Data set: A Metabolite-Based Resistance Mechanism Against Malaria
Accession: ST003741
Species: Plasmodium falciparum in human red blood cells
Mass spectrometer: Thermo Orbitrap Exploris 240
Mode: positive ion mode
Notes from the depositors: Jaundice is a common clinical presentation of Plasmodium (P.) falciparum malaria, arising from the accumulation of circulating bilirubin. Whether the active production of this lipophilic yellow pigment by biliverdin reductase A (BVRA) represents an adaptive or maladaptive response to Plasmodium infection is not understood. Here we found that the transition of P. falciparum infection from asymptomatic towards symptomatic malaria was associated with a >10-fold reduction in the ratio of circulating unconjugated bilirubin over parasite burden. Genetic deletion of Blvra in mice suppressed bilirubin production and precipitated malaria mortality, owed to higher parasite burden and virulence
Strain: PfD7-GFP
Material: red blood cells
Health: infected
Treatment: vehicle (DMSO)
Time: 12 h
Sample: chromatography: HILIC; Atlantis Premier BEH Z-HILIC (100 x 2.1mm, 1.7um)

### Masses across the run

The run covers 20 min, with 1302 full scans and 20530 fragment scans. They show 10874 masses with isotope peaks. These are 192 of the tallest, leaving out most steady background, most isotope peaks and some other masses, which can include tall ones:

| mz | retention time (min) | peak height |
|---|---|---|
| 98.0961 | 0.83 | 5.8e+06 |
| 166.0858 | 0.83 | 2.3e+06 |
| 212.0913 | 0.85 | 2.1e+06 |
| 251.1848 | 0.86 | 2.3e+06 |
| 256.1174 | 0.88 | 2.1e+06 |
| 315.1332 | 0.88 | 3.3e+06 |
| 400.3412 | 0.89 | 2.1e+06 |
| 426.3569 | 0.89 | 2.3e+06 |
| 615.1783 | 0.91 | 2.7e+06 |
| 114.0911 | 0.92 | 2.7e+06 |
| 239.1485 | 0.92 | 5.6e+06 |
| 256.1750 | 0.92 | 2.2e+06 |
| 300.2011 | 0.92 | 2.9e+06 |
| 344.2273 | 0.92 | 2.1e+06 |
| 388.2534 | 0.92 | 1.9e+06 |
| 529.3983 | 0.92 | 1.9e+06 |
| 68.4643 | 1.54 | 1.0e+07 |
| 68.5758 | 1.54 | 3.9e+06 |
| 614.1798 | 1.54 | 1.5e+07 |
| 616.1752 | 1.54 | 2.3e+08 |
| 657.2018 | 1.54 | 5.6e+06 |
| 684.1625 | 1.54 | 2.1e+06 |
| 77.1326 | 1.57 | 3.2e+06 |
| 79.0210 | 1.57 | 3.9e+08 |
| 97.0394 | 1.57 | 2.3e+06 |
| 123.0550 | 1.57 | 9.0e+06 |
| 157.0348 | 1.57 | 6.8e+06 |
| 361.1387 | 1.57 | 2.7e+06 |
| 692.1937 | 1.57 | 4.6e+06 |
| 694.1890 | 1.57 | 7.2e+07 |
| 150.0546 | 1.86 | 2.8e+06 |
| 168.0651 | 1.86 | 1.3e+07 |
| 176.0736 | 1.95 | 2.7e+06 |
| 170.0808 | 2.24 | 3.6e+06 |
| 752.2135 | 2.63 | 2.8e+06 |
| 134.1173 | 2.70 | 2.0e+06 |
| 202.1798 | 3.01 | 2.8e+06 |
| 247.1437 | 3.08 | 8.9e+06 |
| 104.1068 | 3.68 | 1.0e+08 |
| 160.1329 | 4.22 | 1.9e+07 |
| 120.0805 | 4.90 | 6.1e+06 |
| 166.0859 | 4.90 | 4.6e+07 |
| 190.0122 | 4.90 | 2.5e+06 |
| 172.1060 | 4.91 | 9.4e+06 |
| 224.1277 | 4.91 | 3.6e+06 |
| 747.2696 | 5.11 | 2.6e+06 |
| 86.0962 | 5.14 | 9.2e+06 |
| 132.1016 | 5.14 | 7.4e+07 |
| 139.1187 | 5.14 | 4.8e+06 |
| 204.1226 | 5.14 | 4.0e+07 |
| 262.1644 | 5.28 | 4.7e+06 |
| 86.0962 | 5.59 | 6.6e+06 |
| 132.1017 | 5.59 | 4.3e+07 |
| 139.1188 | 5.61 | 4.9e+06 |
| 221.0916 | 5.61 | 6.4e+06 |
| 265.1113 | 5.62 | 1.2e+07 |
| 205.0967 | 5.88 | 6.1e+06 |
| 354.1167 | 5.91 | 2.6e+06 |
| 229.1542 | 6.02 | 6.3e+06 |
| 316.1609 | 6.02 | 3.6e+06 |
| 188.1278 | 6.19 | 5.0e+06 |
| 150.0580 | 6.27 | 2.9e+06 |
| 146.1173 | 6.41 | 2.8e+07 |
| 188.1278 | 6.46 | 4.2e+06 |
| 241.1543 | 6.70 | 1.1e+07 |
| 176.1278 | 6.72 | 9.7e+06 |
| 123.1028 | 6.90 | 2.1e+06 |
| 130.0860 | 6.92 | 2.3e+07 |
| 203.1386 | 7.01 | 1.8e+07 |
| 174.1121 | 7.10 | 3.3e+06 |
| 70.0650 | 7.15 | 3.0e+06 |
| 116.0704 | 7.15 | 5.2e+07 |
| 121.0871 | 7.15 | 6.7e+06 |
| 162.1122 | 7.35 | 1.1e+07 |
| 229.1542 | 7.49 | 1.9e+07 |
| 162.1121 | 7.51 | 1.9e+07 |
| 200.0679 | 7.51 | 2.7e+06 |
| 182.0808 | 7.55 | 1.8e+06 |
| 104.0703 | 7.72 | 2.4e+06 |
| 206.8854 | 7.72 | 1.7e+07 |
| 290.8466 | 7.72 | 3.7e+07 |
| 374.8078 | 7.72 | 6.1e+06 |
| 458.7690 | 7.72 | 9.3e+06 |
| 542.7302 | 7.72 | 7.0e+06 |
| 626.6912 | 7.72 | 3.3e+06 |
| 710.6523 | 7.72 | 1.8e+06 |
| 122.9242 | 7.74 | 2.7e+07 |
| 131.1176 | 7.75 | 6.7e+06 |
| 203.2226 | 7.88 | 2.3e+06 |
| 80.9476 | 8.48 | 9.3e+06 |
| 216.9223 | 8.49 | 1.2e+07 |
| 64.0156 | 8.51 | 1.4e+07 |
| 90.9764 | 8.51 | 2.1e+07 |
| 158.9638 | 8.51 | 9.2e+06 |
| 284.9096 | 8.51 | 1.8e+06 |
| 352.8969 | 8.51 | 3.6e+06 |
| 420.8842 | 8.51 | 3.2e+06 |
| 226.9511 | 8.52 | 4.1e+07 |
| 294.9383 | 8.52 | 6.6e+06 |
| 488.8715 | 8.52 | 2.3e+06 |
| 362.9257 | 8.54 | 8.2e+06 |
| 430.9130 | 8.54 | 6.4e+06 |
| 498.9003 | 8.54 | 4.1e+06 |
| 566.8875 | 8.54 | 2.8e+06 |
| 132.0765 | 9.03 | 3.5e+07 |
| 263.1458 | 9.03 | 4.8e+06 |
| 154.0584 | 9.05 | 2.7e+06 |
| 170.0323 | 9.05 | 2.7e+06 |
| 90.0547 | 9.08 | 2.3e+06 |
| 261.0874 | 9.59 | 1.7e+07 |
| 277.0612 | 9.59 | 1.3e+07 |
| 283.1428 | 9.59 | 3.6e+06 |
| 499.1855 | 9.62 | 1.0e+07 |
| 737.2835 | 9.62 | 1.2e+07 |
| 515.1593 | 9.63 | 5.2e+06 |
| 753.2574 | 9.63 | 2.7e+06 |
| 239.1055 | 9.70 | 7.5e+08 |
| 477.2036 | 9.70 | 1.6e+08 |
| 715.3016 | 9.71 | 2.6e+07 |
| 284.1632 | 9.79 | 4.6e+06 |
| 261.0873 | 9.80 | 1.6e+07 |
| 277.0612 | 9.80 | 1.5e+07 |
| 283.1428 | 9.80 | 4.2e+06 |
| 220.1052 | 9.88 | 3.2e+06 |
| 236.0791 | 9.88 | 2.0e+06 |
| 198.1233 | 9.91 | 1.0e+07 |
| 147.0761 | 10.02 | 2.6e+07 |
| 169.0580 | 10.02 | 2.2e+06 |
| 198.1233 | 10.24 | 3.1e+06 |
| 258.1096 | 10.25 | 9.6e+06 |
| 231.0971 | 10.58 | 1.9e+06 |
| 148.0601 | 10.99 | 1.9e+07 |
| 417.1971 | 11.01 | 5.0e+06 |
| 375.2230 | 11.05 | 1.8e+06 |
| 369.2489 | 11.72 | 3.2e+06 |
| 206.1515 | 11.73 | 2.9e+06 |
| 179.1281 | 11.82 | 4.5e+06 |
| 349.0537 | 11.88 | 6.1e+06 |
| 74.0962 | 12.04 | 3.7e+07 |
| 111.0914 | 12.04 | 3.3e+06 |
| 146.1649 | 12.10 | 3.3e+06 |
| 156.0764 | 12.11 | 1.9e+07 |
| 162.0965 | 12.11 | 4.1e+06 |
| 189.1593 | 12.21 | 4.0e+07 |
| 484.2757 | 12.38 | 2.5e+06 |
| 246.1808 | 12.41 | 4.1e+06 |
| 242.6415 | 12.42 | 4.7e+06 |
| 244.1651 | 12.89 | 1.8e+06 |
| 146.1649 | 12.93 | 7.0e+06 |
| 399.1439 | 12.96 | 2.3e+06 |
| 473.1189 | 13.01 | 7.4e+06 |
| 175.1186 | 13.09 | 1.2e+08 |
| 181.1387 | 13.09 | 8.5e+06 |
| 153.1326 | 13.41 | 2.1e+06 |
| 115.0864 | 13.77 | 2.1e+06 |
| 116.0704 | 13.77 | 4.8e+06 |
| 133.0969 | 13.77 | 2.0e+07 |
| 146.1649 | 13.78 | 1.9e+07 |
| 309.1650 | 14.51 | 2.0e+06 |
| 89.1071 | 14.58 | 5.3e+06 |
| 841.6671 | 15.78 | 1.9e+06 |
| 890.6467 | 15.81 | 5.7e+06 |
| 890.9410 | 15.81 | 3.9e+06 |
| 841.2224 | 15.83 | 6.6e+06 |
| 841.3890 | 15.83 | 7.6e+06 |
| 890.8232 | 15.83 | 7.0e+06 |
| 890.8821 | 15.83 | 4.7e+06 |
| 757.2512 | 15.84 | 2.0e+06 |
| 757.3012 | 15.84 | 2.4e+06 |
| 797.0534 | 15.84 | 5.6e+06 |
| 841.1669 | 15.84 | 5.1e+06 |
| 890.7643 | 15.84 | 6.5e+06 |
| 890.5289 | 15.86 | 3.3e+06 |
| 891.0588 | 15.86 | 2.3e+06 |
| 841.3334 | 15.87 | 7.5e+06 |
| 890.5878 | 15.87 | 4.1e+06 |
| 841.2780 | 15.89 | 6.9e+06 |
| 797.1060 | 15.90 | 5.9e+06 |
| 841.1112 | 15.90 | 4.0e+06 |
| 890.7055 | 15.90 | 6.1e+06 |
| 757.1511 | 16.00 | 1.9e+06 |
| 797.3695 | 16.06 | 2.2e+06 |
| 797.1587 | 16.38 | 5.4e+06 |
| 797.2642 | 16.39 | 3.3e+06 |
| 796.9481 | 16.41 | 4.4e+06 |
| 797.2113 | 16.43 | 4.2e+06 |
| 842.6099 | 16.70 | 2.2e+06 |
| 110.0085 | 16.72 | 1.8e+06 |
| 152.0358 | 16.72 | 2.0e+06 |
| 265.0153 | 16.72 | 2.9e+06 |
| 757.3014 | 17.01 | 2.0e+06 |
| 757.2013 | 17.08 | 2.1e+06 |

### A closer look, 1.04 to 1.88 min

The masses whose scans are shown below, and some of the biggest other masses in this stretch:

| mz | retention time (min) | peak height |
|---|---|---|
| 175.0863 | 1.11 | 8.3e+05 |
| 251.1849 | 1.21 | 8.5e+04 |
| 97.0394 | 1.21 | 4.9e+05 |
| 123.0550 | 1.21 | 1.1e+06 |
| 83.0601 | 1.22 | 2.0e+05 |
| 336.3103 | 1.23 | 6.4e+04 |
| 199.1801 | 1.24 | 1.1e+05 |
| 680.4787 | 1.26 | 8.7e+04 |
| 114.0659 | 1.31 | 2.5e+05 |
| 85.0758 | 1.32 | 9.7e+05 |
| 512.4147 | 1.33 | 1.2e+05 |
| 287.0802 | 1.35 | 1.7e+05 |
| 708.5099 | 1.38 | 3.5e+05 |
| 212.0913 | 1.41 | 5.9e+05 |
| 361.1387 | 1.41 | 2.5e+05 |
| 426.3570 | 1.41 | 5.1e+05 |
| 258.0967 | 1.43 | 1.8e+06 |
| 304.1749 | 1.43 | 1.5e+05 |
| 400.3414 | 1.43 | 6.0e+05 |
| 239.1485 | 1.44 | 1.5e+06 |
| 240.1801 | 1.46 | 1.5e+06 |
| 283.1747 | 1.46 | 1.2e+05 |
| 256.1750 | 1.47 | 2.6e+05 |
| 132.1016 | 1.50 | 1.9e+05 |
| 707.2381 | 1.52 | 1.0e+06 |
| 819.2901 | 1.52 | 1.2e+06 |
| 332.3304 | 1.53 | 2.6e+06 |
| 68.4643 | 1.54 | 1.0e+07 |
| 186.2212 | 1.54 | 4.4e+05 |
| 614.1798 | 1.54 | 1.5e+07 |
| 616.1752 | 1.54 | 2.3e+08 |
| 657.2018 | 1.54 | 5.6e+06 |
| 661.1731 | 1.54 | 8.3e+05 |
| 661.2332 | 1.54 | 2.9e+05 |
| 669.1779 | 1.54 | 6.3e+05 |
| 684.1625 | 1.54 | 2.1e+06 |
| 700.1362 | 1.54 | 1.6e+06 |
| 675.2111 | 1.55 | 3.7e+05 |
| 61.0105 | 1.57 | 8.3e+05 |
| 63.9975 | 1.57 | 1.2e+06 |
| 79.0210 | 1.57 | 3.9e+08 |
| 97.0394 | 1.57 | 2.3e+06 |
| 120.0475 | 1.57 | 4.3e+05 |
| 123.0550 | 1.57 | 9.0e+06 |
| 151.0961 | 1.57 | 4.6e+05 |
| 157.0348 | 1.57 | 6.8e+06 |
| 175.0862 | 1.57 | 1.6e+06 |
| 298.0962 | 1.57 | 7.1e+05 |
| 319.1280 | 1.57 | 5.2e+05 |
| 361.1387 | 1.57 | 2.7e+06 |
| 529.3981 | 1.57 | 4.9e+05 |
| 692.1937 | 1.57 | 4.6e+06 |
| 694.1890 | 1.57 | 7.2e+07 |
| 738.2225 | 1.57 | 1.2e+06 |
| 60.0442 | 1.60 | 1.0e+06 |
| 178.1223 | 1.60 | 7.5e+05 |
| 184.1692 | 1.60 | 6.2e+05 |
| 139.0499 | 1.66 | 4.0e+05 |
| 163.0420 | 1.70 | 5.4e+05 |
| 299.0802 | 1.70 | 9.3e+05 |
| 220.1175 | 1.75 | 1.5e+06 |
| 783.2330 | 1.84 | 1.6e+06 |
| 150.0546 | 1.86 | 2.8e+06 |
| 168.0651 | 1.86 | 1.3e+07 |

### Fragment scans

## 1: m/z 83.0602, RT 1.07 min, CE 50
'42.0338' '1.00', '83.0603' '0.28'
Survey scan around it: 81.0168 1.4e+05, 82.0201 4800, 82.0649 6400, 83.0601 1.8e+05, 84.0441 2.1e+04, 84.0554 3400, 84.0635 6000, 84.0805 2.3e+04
The ion is C4H7N2+. This scan alone may not settle the call.
Peaks: m/z 42.0338 C2H4N+ loss of C2H3N; m/z 83.0603 precursor

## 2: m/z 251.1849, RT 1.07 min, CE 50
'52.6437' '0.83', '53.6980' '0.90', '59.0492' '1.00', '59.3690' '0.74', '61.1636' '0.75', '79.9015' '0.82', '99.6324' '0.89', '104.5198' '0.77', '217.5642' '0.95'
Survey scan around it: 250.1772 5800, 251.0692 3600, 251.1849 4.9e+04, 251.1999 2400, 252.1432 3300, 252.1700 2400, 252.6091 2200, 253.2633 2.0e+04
The ion is C12H27O5+. This scan alone may not settle the call. Much of the strong signal is not assigned to this ion.

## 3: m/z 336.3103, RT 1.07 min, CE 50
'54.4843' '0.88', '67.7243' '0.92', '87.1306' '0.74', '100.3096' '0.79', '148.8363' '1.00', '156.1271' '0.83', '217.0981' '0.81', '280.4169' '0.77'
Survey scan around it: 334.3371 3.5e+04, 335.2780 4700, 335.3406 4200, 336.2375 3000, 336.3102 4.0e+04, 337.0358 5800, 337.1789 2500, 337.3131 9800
The ion is C18H42NO4+. This scan alone may not settle the call. Much of the strong signal is not assigned to this ion.

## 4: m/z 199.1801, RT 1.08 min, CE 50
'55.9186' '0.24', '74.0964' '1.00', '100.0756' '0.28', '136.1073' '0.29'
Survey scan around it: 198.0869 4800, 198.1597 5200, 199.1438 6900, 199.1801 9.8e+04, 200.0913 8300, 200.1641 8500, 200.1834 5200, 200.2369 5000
Likely formula C11H22N2O ([M+H]+, ion C11H23N2O+). Class: Organic carbonic acids and derivatives.
Ranked candidates for C11H22N2O [M+H]+: 3-cyclohexyl-1,1-diethylurea, CCN(CC)C(=O)NC1CCCCC1, p=0.44; not listed, p=0.56
Peaks: m/z 74.0964 C4H12N+; m/z 100.0756 C5H10NO+ loss of C6H13N

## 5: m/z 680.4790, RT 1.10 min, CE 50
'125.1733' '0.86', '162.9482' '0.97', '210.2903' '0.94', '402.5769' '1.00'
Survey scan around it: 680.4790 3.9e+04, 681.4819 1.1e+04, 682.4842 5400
Tentative composition C42H67NO4P+. Another ion of the same compound would help confirm this. Much of the strong signal is not assigned to this ion.

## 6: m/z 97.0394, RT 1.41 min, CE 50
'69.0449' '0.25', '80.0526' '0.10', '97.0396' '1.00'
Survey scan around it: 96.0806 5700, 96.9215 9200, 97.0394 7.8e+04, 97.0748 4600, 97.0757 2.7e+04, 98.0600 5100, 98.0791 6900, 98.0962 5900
Tentative composition C4H5N2O+.
Peaks: m/z 69.0449 C3H5N2+ loss of CO; m/z 97.0396 precursor

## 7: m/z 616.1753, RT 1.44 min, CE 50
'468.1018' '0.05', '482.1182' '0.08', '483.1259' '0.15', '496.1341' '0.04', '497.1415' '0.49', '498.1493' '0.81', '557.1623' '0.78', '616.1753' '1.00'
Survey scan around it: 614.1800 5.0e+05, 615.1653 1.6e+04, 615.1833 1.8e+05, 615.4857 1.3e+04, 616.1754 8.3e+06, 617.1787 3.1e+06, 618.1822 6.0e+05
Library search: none. Candidate ion formulas, none certain: C24H36NNaO14P+, score 0.36.

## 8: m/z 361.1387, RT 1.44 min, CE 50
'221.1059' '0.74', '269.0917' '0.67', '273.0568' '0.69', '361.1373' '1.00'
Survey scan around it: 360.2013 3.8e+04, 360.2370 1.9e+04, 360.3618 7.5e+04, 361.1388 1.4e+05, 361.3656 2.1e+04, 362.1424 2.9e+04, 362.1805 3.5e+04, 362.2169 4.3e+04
The ion is C18H21N2O6+. This scan alone may not settle the call.

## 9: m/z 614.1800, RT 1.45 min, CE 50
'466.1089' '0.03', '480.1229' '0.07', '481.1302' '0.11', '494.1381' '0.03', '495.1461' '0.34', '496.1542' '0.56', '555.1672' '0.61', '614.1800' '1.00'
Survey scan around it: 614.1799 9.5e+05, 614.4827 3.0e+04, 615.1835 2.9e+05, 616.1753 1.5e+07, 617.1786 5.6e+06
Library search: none. No formula scored well.

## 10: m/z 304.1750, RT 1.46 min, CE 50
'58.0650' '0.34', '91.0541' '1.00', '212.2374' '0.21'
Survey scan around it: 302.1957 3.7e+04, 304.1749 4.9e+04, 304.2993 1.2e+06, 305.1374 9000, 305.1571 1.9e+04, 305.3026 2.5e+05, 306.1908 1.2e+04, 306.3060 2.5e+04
Tentative composition C14H26NO6+. The spectrum may be mixed.
Peaks: m/z 91.0541 C7H7+

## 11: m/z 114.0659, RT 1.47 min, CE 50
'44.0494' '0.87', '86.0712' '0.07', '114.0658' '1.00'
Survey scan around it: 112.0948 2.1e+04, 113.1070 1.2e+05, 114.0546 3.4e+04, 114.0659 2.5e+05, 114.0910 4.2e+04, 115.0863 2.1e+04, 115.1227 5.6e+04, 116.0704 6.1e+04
[M+H]+ of C4H7N3O, probably Creatinine, CN1CC(=O)NC1=N.
Ranked candidates for C4H7N3O [M+H]+: Creatinine, CN1CC(=O)NC1=N, p=0.85; not listed, p=0.15
Peaks: m/z 44.0494 C2H6N+ loss of C2H2N2O; m/z 86.0712 C3H8N3+ loss of CO; m/z 114.0658 precursor

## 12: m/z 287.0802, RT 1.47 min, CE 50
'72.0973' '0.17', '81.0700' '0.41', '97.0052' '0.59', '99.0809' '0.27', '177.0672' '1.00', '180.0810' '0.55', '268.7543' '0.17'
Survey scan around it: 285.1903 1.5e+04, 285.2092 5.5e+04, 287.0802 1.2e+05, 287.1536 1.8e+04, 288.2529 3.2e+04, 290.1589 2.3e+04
Tentative composition C9H21O6P2+.
Ranked candidates for C9H20O6P2 [M+H]+: CCC1(COP(C)(=O)OC)COP(C)(=O)OC1, p=0.37; not listed, p=0.63
Peaks: m/z 81.0700 C6H9+; m/z 97.0052 CH6O3P+; m/z 99.0809 C6H11O+; m/z 177.0672 C7H14O3P+

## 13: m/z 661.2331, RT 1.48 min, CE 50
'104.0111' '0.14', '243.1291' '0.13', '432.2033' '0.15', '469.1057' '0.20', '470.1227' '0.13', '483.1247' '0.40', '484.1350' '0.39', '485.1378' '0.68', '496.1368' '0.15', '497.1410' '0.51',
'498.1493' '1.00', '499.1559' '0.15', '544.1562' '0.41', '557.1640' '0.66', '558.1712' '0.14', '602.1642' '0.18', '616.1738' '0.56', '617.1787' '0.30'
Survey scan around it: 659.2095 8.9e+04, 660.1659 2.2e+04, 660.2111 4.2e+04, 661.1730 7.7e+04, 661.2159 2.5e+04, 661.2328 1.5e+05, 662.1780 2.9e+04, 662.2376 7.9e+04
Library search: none. Candidate ion formulas, none certain: C37H36F3N2O4S+, score 0.59. The first would be C37H35F3N2O4S as [M+H]+. Under C37H36F3N2O4S+: assigned ions: 616.1738 C35H29F3NO4S+, 558.1712 C33H27F3NO2S+, 544.1562 C32H25F3NO2S+, 484.1350 C29H20F2NO4+, 469.1057 C29H19F2O2S+.

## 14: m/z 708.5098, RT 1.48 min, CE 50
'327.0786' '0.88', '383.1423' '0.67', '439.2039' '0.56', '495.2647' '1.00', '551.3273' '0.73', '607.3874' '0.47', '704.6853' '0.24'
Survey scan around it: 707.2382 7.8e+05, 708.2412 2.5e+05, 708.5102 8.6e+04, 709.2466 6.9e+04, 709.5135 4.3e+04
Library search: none. Candidate ion formulas, none certain: C44H71NO4P+, score 0.30. The spectrum may be mixed.

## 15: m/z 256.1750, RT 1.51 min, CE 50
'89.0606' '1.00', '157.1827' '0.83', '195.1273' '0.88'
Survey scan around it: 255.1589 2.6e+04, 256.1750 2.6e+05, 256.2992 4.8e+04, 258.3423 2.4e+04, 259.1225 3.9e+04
The ion is C10H26NO6+. Another ion of the same compound would help confirm this.

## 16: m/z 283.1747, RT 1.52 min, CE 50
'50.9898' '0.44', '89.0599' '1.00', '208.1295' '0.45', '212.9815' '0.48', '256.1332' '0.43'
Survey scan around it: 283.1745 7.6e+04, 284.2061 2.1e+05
Tentatively Hexaethylene glycol, OCCOCCOCCOCCOCCOCCO or a related isomer (C12H26O7, [M+H]+).
Ranked candidates for C12H26O7 [M+H]+: Hexaethylene glycol, OCCOCCOCCOCCOCCOCCO, p=0.43; not listed, p=0.57
Peaks: m/z 89.0599 C4H9O2+

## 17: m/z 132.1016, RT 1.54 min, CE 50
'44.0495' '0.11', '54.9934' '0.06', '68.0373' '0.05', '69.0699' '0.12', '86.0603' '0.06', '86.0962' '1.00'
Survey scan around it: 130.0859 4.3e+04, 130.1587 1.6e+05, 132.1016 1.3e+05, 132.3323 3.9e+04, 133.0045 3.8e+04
[M+H]+ of C6H13NO2; probably Leucine, CC(C)CC(N)C(=O)O or a near isomer. Class: Carboxylic acids and derivatives.
Peaks: m/z 44.0495 C2H6N+ loss of C4H8O2; m/z 69.0699 C5H9+ loss of CH5NO2; m/z 86.0603 C4H8NO+ loss of C2H6O; m/z 86.0962 C5H12N+ loss of CH2O2

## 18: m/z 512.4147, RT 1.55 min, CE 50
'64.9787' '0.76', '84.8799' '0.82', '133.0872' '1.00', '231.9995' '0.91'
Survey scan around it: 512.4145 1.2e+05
Likely formula C26H54O8 ([M+NH4]+, ion C26H58NO8+).

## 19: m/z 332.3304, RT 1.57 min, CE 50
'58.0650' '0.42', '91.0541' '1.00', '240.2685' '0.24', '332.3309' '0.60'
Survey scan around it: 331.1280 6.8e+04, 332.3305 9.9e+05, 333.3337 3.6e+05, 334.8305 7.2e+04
[M]+ of C23H42N: Benzyl-dimethyl-tetradecylammonium, CCCCCCCCCCCCCC[N+](C)(C)Cc1ccccc1, or an isomer much like it. Class: Benzene and substituted derivatives.
Peaks: m/z 58.0650 C3H8N+; m/z 91.0541 C7H7+; m/z 240.2685 C16H34N+ loss of C7H8; m/z 332.3309 precursor

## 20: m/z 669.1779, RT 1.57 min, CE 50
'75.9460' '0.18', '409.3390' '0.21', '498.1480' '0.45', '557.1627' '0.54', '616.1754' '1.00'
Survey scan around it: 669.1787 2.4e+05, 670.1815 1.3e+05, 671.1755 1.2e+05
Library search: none. Candidate ion formulas, none certain: C31H34NaO15+, score 0.26; C26H38O18P+, score 0.22.

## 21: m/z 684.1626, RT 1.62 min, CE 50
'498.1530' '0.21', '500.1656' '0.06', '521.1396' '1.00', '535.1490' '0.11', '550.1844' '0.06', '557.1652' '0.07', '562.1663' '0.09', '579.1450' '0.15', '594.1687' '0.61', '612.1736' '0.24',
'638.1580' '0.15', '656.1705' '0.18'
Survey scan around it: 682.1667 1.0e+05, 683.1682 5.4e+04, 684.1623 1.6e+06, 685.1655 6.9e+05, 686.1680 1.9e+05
Formula C25H27F2N9O10S ([M+H]+), rings plus double bonds: 16. No structure assigned.
Peaks: m/z 550.1844 C23H26F2N7O7+; m/z 612.1736 C23H26F2N8O10+•; m/z 638.1580 C24H26F2N9O8S+ loss of CH2O2; m/z 656.1705 C24H28F2N9O9S+ loss of CO

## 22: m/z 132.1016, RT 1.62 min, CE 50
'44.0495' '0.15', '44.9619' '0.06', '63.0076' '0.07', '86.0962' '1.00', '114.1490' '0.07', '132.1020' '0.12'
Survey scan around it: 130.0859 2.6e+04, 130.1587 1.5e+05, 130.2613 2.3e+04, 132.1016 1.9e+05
Likely formula C6H13NO2 ([M+H]+, ion C6H14NO2+). Class: Carboxylic acids and derivatives.
Ranked candidates for C6H13NO2 [M+H]+: Leucine, CC(C)CC(N)C(=O)O, p=0.34; not listed, p=0.66
Peaks: m/z 44.0495 C2H6N+ loss of C4H8O2; m/z 86.0962 C5H12N+ loss of CH2O2; m/z 132.1020 precursor

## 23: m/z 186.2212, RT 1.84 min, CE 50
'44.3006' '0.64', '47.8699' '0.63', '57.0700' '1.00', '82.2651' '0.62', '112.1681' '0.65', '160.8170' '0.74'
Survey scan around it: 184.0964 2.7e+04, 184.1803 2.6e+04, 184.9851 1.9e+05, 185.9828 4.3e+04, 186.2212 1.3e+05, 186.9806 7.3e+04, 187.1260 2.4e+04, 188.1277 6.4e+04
The ion is C12H28N+. This scan alone may not settle the call. Much of the strong signal is not assigned to this ion.

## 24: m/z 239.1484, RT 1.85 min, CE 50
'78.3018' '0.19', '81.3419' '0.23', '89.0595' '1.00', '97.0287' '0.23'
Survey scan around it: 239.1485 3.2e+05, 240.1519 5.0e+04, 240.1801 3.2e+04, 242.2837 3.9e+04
[M+H]+ of C10H22O6; best candidate, uncertain: pentaethylene glycol, OCCOCCOCCOCCOCCO. This scan alone may not settle the call.
Ranked candidates for C10H22O6 [M+H]+: pentaethylene glycol, OCCOCCOCCOCCOCCO, p=0.63; not listed, p=0.37
Peaks: m/z 89.0595 C4H9O2+; m/z 97.0287 C5H5O2+

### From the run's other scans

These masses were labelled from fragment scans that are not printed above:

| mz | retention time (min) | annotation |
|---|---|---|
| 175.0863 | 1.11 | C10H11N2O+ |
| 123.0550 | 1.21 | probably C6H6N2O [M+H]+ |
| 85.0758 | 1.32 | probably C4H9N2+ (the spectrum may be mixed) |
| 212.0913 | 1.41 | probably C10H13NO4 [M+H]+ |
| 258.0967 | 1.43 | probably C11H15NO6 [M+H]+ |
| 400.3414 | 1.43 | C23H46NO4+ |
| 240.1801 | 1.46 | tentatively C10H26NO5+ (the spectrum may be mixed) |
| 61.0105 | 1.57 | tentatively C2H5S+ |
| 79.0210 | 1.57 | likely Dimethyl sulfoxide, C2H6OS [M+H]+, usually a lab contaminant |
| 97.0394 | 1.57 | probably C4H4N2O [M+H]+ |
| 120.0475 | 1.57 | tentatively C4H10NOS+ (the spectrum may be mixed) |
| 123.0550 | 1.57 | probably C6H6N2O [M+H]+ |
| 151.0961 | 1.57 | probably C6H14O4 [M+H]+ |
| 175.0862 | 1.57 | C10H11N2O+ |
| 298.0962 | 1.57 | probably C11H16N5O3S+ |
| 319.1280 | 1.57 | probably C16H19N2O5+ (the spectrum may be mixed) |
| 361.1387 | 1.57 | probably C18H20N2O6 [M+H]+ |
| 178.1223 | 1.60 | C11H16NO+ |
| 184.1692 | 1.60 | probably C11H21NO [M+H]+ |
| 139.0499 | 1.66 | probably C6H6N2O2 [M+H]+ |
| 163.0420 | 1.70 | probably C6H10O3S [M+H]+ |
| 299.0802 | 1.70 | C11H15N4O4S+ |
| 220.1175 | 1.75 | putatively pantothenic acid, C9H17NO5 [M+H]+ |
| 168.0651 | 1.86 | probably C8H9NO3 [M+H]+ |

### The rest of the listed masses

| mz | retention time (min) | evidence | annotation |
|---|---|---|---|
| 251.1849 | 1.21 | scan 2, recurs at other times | probably C12H27O5+ (the spectrum may be mixed) (perhaps background, or a peak's tail) |
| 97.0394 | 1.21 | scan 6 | tentatively C4H5N2O+ |
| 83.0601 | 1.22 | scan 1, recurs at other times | probably C4H7N2+ (perhaps background, or a peak's tail) |
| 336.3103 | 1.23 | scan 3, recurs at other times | probably C18H42NO4+ (the spectrum may be mixed) (perhaps background, or a peak's tail) |
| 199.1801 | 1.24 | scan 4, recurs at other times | probably C11H22N2O [M+H]+ (perhaps background, or a peak's tail) |
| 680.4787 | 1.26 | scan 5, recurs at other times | tentatively C42H67NO4P+ (the spectrum may be mixed) (perhaps background, or a peak's tail) |
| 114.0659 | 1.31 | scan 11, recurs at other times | likely Creatinine, C4H7N3O [M+H]+ (perhaps background, or a peak's tail) |
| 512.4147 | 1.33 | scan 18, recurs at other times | probably C26H54O8 [M+NH4]+ (perhaps background, or a peak's tail) |
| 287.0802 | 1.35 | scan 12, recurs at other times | tentatively C9H21O6P2+ (perhaps background, or a peak's tail) |
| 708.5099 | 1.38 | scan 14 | unknown |
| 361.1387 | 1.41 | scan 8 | probably C18H21N2O6+ |
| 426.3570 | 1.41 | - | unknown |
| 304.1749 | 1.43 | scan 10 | tentatively C14H26NO6+ (the spectrum may be mixed) |
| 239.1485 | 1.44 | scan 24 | tentatively pentaethylene glycol, C10H22O6 [M+H]+, usually a lab contaminant |
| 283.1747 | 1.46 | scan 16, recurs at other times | tentatively Hexaethylene glycol or an isomer, C12H26O7 [M+H]+, usually a lab contaminant (perhaps background, or a peak's tail) |
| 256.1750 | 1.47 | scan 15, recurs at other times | probably C10H26NO6+ (perhaps background, or a peak's tail) |
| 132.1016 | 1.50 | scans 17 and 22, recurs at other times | likely Leucine or an isomer, C6H13NO2 [M+H]+ (perhaps background, or a peak's tail) |
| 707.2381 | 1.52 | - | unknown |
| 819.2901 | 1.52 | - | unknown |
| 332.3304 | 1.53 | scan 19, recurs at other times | Benzyl-dimethyl-tetradecylammonium or an isomer, C23H42N [M]+, usually a lab contaminant (perhaps background, or a peak's tail) |
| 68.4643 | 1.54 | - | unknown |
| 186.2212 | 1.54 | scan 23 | probably C12H28N+ (the spectrum may be mixed) |
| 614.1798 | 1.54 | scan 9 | unknown |
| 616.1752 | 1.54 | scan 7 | unknown |
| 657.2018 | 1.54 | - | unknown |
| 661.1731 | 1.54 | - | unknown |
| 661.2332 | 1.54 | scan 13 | unknown |
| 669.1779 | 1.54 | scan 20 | unknown |
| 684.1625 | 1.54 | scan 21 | probably C25H27F2N9O10S [M+H]+ |
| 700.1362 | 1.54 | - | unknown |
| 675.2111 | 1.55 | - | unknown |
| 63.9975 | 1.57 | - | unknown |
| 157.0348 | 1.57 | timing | probably [2M+H]+ of the molecule that gives 79.0210 (likely Dimethyl sulfoxide), usually a lab contaminant |
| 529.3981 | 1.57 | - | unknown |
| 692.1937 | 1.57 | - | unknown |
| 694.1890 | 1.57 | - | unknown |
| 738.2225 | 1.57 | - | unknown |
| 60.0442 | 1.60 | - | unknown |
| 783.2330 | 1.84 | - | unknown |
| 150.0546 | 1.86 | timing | probably [M+H-H2O]+ of the molecule that gives 168.0651 (C8H9NO3) |

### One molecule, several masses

- At 1.57 min, 2 masses probably come from one molecule, likely Dimethyl sulfoxide (C2H6OS), usually a lab contaminant: 79.0210 [M+H]+ and 157.0348 [2M+H]+.
- At 1.86 min, 2 masses probably come from one molecule, C8H9NO3: 168.0651 [M+H]+ and 150.0546 [M+H-H2O]+.